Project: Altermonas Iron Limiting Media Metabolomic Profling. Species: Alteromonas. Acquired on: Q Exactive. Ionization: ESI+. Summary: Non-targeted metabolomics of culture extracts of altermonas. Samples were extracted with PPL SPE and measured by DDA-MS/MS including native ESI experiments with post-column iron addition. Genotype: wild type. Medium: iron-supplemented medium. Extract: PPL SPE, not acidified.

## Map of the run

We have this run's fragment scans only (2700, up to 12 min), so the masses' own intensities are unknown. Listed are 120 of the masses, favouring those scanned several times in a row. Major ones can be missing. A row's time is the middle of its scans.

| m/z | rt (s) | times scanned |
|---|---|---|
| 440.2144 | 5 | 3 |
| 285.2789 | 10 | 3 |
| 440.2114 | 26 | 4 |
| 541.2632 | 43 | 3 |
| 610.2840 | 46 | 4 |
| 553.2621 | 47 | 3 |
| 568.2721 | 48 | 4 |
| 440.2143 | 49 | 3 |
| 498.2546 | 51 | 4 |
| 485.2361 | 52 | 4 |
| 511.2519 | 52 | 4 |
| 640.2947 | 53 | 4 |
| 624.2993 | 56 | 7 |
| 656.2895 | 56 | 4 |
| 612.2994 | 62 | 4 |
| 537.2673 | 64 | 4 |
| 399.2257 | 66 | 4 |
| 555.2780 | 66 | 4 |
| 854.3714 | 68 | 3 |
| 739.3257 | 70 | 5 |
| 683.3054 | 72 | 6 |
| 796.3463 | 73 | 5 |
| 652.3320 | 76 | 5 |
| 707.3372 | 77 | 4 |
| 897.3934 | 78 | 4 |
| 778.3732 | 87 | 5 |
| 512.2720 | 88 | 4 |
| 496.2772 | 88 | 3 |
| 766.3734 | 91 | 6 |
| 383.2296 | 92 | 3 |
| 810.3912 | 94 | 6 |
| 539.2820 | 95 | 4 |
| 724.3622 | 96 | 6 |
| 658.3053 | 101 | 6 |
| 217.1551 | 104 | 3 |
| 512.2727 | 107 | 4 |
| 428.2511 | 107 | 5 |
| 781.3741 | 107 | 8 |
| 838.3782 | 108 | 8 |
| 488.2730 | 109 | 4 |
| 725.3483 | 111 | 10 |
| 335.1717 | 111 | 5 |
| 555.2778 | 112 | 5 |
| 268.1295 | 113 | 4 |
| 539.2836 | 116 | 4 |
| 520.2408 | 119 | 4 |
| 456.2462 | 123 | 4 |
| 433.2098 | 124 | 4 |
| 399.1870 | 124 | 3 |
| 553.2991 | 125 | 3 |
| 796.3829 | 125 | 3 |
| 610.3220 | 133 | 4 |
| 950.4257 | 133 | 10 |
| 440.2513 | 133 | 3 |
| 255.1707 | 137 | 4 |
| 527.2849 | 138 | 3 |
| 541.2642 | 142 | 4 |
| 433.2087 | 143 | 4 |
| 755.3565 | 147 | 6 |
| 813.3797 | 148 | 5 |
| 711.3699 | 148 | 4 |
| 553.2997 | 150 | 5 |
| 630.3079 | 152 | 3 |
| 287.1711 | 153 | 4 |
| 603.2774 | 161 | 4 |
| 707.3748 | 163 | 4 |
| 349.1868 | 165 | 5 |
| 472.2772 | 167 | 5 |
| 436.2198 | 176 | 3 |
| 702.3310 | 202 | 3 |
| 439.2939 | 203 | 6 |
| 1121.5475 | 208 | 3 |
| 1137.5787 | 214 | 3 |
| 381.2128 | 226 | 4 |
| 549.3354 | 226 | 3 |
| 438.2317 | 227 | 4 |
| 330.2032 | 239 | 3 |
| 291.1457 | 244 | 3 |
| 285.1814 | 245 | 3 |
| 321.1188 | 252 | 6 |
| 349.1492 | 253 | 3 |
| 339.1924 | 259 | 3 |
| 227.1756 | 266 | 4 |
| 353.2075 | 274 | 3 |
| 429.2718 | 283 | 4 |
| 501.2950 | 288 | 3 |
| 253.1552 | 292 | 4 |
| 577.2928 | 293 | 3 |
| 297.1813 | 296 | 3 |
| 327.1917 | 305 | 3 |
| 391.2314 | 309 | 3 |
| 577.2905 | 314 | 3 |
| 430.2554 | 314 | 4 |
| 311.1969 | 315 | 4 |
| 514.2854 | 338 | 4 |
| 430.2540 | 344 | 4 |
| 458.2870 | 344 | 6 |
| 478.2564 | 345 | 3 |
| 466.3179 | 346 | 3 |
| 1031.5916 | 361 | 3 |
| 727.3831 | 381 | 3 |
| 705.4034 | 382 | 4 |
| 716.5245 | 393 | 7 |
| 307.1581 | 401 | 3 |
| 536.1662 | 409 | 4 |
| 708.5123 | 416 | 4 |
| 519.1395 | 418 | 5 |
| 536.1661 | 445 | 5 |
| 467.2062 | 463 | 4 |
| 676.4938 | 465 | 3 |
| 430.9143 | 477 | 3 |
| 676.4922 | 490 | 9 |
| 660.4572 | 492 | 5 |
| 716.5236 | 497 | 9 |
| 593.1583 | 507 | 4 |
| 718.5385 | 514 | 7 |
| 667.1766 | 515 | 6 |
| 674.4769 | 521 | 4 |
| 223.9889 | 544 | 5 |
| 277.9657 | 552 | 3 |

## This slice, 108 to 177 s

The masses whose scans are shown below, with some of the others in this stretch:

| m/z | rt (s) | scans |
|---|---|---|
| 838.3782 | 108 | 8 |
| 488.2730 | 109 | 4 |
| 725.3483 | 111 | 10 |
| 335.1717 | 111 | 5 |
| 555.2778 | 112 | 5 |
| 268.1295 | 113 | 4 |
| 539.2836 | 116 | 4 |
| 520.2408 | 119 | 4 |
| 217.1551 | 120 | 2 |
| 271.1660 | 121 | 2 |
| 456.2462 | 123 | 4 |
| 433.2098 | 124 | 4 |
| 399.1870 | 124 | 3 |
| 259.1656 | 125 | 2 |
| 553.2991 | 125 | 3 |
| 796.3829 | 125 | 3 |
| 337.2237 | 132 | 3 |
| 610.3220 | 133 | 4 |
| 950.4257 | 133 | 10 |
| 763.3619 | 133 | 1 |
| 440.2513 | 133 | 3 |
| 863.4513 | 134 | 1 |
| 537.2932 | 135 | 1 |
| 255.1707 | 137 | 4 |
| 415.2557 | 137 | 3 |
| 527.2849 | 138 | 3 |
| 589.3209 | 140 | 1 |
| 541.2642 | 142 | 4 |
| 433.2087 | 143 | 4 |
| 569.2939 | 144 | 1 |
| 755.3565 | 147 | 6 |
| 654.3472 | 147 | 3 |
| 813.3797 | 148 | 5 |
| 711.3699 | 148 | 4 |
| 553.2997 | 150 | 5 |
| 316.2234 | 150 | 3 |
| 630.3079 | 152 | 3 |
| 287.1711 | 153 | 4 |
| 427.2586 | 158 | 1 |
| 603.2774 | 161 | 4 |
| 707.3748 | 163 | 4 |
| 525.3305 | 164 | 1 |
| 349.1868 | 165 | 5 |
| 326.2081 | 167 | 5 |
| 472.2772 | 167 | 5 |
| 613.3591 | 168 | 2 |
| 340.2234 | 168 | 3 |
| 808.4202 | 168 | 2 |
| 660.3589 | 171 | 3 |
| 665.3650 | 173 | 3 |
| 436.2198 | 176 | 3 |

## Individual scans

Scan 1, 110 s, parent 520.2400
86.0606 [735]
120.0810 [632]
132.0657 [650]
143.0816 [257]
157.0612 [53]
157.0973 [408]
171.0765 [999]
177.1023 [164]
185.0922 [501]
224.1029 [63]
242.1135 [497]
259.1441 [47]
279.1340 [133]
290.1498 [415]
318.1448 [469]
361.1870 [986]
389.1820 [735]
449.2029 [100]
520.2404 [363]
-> Ion C24H34N5O8+, likely [M+H]+ of C24H33N5O8; structure open. Likely class: Carboxylic acids and derivatives.
Peak formulas, by exact mass: m/z 86.0606 C4H8NO+; m/z 120.0810 C8H10N+; m/z 132.0657 C5H10NO3+; m/z 143.0816 C6H11N2O2+; m/z 157.0612 C6H9N2O3+; m/z 157.0973 C7H13N2O2+; m/z 171.0765 C7H11N2O3+; m/z 177.1023 C10H13N2O+; m/z 185.0922 C8H13N2O3+; m/z 224.1029 C10H14N3O3+; m/z 242.1135 C10H16N3O4+; m/z 259.1441 C15H19N2O2+; m/z 279.1340 C14H19N2O4+; m/z 290.1498 C15H20N3O3+; m/z 318.1448 C16H20N3O4+; m/z 389.1820 C19H25N4O5+; m/z 449.2029 C21H29N4O7+ loss of C3H5NO; m/z 520.2404 C24H34N5O8+ (precursor)
Possible structures for C24H33N5O8 [M+H]+ (probability): CC(N)C(=O)N1CC(O)CC1C(=O)NCC(=O)NC(Cc1ccccc1)C(=O)N1CC(O)CC1C(=O)O (in silico) (0.17); something else (0.83)

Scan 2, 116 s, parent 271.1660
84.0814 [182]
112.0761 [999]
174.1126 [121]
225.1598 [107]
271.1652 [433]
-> Ion C13H23N2O4+, likely [M+H]+ of C13H22N2O4; structure open. Likely class: Carboxylic acids and derivatives.
Peak formulas, by exact mass: m/z 84.0814 C5H10N+; m/z 112.0761 C6H10NO+; m/z 174.1126 C8H16NO3+ loss of C5H7NO; m/z 225.1598 C12H21N2O2+ loss of CH2O2; m/z 271.1652 C13H23N2O4+ (precursor)

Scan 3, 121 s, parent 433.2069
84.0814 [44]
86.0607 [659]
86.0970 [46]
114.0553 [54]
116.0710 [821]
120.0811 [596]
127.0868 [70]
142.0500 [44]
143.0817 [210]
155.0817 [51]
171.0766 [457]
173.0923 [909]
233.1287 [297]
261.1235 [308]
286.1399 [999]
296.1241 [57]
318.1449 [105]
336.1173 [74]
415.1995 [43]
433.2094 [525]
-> Ion C21H29N4O6+, likely [M+H]+ of C21H28N4O6; structure open. Likely class: Carboxylic acids and derivatives.
Peak formulas, by exact mass: m/z 84.0814 C5H10N+; m/z 86.0607 C4H8NO+; m/z 86.0970 C5H12N+; m/z 114.0553 C5H8NO2+; m/z 116.0710 C5H10NO2+; m/z 120.0811 C8H10N+; m/z 127.0868 C6H11N2O+; m/z 142.0500 C6H8NO3+; m/z 143.0817 C6H11N2O2+; m/z 155.0817 C7H11N2O2+; m/z 171.0766 C7H11N2O3+; m/z 173.0923 C7H13N2O3+; m/z 233.1287 C13H17N2O2+; m/z 261.1235 C14H17N2O3+; m/z 286.1399 C12H20N3O5+; m/z 296.1241 C13H18N3O5+; m/z 318.1449 C16H20N3O4+; m/z 415.1995 C21H27N4O5+ loss of H2O; m/z 433.2094 C21H29N4O6+ (precursor)
Possible structures for C21H28N4O6 [M+H]+ (probability): NC(Cc1ccccc1)C(=O)N1CC(O)CC1C(=O)NCC(=O)N1CCCC1C(=O)O (in silico) (0.22); something else (0.78)

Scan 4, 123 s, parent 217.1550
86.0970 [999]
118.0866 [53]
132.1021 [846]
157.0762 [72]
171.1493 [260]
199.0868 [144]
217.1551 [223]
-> Ion C10H21N2O3+, likely [M+H]+ of C10H20N2O3; structure open. Likely class: Carboxylic acids and derivatives.
Peak formulas, by exact mass: m/z 86.0970 C5H12N+; m/z 118.0866 C5H12NO2+ loss of C5H9NO; m/z 132.1021 C6H14NO2+ loss of C4H7NO; m/z 171.1493 C9H19N2O+ loss of CH2O2; m/z 217.1551 C10H21N2O3+ (precursor)

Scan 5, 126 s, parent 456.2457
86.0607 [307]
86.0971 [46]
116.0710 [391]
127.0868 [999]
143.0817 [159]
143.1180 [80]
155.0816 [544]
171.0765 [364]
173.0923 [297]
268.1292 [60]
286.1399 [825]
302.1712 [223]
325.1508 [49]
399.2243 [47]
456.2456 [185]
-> Ion C20H34N5O7+, likely [M+H]+ of C20H33N5O7; structure open. Likely class: Carboxylic acids and derivatives.
Peak formulas, by exact mass: m/z 86.0607 C4H8NO+; m/z 86.0971 C5H12N+; m/z 116.0710 C5H10NO2+; m/z 127.0868 C6H11N2O+; m/z 143.0817 C6H11N2O2+; m/z 143.1180 C7H15N2O+; m/z 155.0816 C7H11N2O2+; m/z 171.0765 C7H11N2O3+; m/z 173.0923 C7H13N2O3+; m/z 268.1292 C12H18N3O4+; m/z 286.1399 C12H20N3O5+; m/z 302.1712 C13H24N3O5+; m/z 325.1508 C14H21N4O5+; m/z 399.2243 C18H31N4O6+ loss of C2H3NO; m/z 456.2456 C20H34N5O7+ (precursor)

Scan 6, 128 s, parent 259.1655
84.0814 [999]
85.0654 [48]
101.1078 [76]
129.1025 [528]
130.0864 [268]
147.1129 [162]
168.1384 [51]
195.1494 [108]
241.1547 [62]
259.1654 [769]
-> Level 3: related to the [M+H]+ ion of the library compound, CCCC=CC(=O)NC(CCCCN)C(=O)O, with +O (+15.9949 Da). Ion C12H23N2O4+, neutral C12H22N2O4. Reads as an extra oxygen (hydroxylated or oxidized form). The link is tentative.
Peak formulas, by exact mass: m/z 84.0814 C5H10N+; m/z 85.0654 C5H9O+; m/z 101.1078 C5H13N2+; m/z 129.1025 C6H13N2O+; m/z 130.0864 C6H12NO2+; m/z 147.1129 C6H15N2O2+; m/z 241.1547 C12H21N2O3+ loss of H2O; m/z 259.1654 C12H23N2O4+ (precursor)

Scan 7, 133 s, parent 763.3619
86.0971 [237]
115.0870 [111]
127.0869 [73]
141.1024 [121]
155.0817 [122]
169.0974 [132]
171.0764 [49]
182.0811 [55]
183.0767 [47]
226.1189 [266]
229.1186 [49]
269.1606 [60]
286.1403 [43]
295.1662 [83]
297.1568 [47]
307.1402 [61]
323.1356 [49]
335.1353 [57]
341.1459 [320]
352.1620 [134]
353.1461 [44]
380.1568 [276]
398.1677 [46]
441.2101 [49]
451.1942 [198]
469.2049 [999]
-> By mass alone: 127.0869 C6H11N2O+, 115.0870 C5H11N2O+, 86.0971 C5H12N+. Commonly read as 86.0971 (leucine or isoleucine immonium), though other structures fit.

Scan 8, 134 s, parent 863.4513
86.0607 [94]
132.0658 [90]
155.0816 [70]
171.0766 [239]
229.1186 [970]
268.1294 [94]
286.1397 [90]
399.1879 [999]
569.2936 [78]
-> By mass alone: 171.0766 C7H11N2O3+, 132.0658 C5H10NO3+, 86.0607 C4H8NO+.

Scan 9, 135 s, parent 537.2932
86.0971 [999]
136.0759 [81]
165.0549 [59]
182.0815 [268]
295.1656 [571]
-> By mass alone: 136.0759 C8H10NO+, 86.0971 C5H12N+. Commonly read as 86.0971 (leucine or isoleucine immonium), though other structures fit. Candidate ion formulas, none certain: C26H41N4O8+ 0.11.

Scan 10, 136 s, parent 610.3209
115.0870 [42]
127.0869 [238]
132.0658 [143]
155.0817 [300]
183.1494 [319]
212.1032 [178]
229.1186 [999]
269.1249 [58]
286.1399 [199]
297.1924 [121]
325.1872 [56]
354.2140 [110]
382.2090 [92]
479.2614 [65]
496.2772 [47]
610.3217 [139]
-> Ion C27H44N7O9+, likely [M+H]+ of C27H43N7O9; structure open.
Peak formulas, by exact mass: m/z 115.0870 C5H11N2O+; m/z 127.0869 C6H11N2O+; m/z 132.0658 C5H10NO3+; m/z 155.0817 C7H11N2O2+; m/z 183.1494 C10H19N2O+; m/z 212.1032 C9H14N3O3+; m/z 229.1186 C10H17N2O4+; m/z 286.1399 C12H20N3O5+; m/z 479.2614 C22H35N6O6+; m/z 496.2772 C23H38N5O7+; m/z 610.3217 C27H44N7O9+ (precursor)

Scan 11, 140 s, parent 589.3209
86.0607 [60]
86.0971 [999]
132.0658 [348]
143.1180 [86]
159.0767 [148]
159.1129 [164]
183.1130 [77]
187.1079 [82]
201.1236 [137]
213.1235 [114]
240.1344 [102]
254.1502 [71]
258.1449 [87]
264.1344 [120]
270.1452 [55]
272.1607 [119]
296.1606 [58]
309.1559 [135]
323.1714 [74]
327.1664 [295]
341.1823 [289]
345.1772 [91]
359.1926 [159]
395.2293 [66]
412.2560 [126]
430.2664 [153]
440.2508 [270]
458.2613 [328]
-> By mass alone: 159.0767 C6H11N2O3+, 132.0658 C5H10NO3+, 86.0971 C5H12N+, 86.0607 C4H8NO+. Commonly read as 86.0971 (leucine or isoleucine immonium), though other structures fit.

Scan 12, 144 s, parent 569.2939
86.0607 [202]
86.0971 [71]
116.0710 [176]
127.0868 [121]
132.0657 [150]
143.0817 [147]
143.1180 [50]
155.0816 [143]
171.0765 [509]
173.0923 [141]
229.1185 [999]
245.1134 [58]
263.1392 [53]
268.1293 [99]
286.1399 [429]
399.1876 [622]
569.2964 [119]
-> Ion C25H41N6O9+, likely [M+H]+ of C25H40N6O9; structure open.
Peak formulas, by exact mass: m/z 86.0607 C4H8NO+; m/z 86.0971 C5H12N+; m/z 116.0710 C5H10NO2+; m/z 127.0868 C6H11N2O+; m/z 132.0657 C5H10NO3+; m/z 143.0817 C6H11N2O2+; m/z 143.1180 C7H15N2O+; m/z 155.0816 C7H11N2O2+; m/z 171.0765 C7H11N2O3+; m/z 173.0923 C7H13N2O3+; m/z 229.1185 C10H17N2O4+; m/z 245.1134 C10H17N2O5+; m/z 263.1392 C14H19N2O3+; m/z 268.1293 C12H18N3O4+; m/z 286.1399 C12H20N3O5+; m/z 399.1876 C17H27N4O7+; m/z 569.2964 C25H41N6O9+ (precursor)
Possible structures for C25H40N6O9 [M+H]+ (probability): CC(C)CC(NC(=O)CN)C(=O)N1CC(O)CC1C(=O)NCC(=O)N1CCCC1C(=O)N1CC(O)CC1C(=O)O (in silico) (0.08); CCC(C)C(NC(=O)CN)C(=O)N1CC(O)CC1C(=O)NCC(=O)N1CCCC1C(=O)N1CC(O)CC1C(=O)O (in silico) (0.03); something else (0.89)

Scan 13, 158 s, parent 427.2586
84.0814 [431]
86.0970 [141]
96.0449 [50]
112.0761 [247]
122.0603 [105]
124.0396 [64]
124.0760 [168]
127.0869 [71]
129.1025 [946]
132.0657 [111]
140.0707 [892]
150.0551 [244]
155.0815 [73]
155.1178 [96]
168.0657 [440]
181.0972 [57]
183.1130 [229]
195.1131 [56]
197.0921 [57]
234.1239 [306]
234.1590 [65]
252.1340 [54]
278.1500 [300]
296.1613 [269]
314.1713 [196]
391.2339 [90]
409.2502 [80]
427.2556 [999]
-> By mass alone: 132.0657 C5H10NO3+, 129.1025 C6H13N2O+, 127.0869 C6H11N2O+, 124.0760 C7H10NO+, 124.0396 C6H6NO2+, 122.0603 C7H8NO+, 112.0761 C6H10NO+, 96.0449 C5H6NO+, 86.0970 C5H12N+, 84.0814 C5H10N+. Commonly read as 84.0814 (lysine or pipecolate immonium), though other structures fit.

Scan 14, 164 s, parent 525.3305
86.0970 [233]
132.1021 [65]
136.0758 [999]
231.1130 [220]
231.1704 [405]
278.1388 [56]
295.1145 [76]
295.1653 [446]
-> By mass alone: 132.1021 C6H14NO2+, 86.0970 C5H12N+. Commonly read as 86.0970 (leucine or isoleucine immonium), though other structures fit.

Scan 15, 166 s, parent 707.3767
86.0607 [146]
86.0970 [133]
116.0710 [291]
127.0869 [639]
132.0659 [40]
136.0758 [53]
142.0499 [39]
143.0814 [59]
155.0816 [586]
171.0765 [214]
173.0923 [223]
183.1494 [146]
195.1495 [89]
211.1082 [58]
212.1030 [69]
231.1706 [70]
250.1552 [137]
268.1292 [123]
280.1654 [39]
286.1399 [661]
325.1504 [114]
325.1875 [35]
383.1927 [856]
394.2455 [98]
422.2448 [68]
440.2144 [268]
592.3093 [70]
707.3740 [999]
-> Best ion formula, uncertain: C32H51N8O10+.
Peak formulas, by exact mass: m/z 86.0607 C4H8NO+; m/z 86.0970 C5H12N+; m/z 116.0710 C5H10NO2+; m/z 127.0869 C6H11N2O+; m/z 132.0659 C5H10NO3+; m/z 136.0758 C8H10NO+; m/z 142.0499 C6H8NO3+; m/z 143.0814 C6H11N2O2+; m/z 155.0816 C7H11N2O2+; m/z 171.0765 C7H11N2O3+; m/z 173.0923 C7H13N2O3+; m/z 183.1494 C10H19N2O+; m/z 195.1495 C11H19N2O+; m/z 211.1082 C10H15N2O3+; m/z 212.1030 C9H14N3O3+; m/z 231.1706 C11H23N2O3+; m/z 250.1552 C13H20N3O2+; m/z 268.1292 C12H18N3O4+; m/z 280.1654 C14H22N3O3+; m/z 286.1399 C12H20N3O5+; m/z 422.2448 C25H32N3O3+; m/z 440.2144 C19H30N5O7+; m/z 592.3093 C27H42N7O8+; m/z 707.3740 C32H51N8O10+ (precursor)

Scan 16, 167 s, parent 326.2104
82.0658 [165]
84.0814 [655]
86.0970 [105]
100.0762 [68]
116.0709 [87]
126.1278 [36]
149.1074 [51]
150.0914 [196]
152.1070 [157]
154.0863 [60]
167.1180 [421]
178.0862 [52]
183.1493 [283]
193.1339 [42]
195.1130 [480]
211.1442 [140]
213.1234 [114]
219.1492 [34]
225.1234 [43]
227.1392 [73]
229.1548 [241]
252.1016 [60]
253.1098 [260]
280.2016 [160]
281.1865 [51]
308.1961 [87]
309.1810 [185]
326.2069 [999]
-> By mass alone: 149.1074 C9H13N2+, 126.1278 C8H16N+, 116.0709 C5H10NO2+, 100.0762 C5H10NO+, 86.0970 C5H12N+, 84.0814 C5H10N+, 82.0658 C5H8N+. Commonly read as 86.0970 (leucine or isoleucine immonium), 84.0814 (lysine or pipecolate immonium), though other structures fit.

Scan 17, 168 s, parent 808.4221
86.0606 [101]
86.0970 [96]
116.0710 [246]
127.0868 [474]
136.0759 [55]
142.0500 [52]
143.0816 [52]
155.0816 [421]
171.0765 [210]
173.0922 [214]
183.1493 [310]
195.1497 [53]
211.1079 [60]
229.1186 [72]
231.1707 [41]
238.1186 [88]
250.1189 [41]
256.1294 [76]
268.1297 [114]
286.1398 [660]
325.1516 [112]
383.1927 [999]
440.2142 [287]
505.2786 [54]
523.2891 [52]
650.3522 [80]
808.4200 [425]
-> By mass alone: 173.0922 C7H13N2O3+, 171.0765 C7H11N2O3+, 143.0816 C6H11N2O2+, 142.0500 C6H8NO3+, 136.0759 C8H10NO+, 127.0868 C6H11N2O+, 116.0710 C5H10NO2+, 86.0970 C5H12N+, 86.0606 C4H8NO+.

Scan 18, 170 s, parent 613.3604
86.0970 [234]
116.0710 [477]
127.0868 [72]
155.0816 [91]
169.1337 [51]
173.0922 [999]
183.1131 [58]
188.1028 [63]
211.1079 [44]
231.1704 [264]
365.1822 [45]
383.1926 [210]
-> Best ion formula, uncertain: C28H49N6O9+.
Peak formulas, by exact mass: m/z 86.0970 C5H12N+; m/z 116.0710 C5H10NO2+; m/z 127.0868 C6H11N2O+; m/z 155.0816 C7H11N2O2+; m/z 169.1337 C9H17N2O+; m/z 173.0922 C7H13N2O3+; m/z 183.1131 C9H15N2O2+; m/z 188.1028 C7H14N3O3+; m/z 211.1079 C10H15N2O3+; m/z 231.1704 C11H23N2O3+; m/z 383.1926 C17H27N4O6+

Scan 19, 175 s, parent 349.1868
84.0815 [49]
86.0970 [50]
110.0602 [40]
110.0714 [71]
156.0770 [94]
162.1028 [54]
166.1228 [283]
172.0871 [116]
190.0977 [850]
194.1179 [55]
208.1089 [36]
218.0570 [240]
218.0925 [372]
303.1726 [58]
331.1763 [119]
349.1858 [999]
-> Best ion formula, uncertain: C17H25N4O4+. Likely class: Carboxylic acids and derivatives.
Peak formulas, by exact mass: m/z 84.0815 C5H10N+; m/z 86.0970 C5H12N+; m/z 110.0602 C6H8NO+; m/z 110.0714 C5H8N3+; m/z 156.0770 C6H10N3O2+; m/z 162.1028 C9H12N3+; m/z 166.1228 C10H16NO+; m/z 172.0871 C10H10N3+; m/z 190.0977 C10H12N3O+; m/z 194.1179 C11H16NO2+; m/z 208.1089 C10H14N3O2+; m/z 218.0570 C10H8N3O3+; m/z 218.0925 C11H12N3O2+; m/z 331.1763 C17H23N4O3+ loss of H2O; m/z 349.1858 C17H25N4O4+ (precursor)

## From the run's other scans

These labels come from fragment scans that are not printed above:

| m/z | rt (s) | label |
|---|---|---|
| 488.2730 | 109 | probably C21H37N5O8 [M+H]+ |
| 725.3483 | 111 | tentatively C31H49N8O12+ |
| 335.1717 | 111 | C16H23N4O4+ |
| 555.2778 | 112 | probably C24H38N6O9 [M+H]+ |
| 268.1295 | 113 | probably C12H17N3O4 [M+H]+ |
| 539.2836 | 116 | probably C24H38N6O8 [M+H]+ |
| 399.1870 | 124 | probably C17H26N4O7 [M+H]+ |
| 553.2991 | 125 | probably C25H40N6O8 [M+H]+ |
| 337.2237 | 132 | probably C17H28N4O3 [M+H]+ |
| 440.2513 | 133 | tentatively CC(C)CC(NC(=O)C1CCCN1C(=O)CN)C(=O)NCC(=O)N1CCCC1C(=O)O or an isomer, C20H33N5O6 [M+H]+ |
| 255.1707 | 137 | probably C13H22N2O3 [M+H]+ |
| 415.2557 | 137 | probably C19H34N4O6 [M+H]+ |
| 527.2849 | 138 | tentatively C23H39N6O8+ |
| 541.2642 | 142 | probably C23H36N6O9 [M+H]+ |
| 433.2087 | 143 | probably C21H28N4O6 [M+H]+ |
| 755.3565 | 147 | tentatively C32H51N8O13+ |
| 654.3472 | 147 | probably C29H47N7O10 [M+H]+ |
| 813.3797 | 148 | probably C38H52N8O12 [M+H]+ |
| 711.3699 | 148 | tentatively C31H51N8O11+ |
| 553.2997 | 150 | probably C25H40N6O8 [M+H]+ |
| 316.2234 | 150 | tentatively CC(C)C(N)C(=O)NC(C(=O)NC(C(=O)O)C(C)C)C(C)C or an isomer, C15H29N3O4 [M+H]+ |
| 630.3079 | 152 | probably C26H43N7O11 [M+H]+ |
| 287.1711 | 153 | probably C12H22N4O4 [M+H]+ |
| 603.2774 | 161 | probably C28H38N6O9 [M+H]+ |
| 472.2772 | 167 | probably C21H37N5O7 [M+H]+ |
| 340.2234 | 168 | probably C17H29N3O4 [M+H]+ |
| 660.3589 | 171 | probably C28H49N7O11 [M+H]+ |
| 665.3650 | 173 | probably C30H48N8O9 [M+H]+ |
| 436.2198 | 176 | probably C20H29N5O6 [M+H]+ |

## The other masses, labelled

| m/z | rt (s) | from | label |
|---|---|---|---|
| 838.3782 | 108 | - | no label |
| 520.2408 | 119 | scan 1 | probably C24H33N5O8 [M+H]+ |
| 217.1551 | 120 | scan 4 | probably C10H20N2O3 [M+H]+ |
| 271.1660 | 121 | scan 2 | probably C13H22N2O4 [M+H]+ |
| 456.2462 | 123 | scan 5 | probably C20H33N5O7 [M+H]+ |
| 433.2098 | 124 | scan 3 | probably C21H28N4O6 [M+H]+ |
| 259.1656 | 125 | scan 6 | probably C12H22N2O4 [M+H]+ |
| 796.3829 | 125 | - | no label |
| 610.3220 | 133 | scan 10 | probably C27H43N7O9 [M+H]+ |
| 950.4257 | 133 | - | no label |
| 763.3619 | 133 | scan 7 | no label |
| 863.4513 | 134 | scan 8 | no label |
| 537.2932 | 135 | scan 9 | no label |
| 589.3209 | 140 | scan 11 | no label |
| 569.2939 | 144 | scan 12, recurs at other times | probably C25H40N6O9 [M+H]+ (perhaps background, or a peak's tail) |
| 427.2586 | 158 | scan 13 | no label |
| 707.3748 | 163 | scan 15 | tentatively C32H51N8O10+ |
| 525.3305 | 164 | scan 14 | no label |
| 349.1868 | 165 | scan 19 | tentatively C17H25N4O4+ |
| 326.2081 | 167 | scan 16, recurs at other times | no label (perhaps background, or a peak's tail) |
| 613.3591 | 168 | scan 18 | tentatively C28H49N6O9+ |
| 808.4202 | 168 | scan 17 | no label |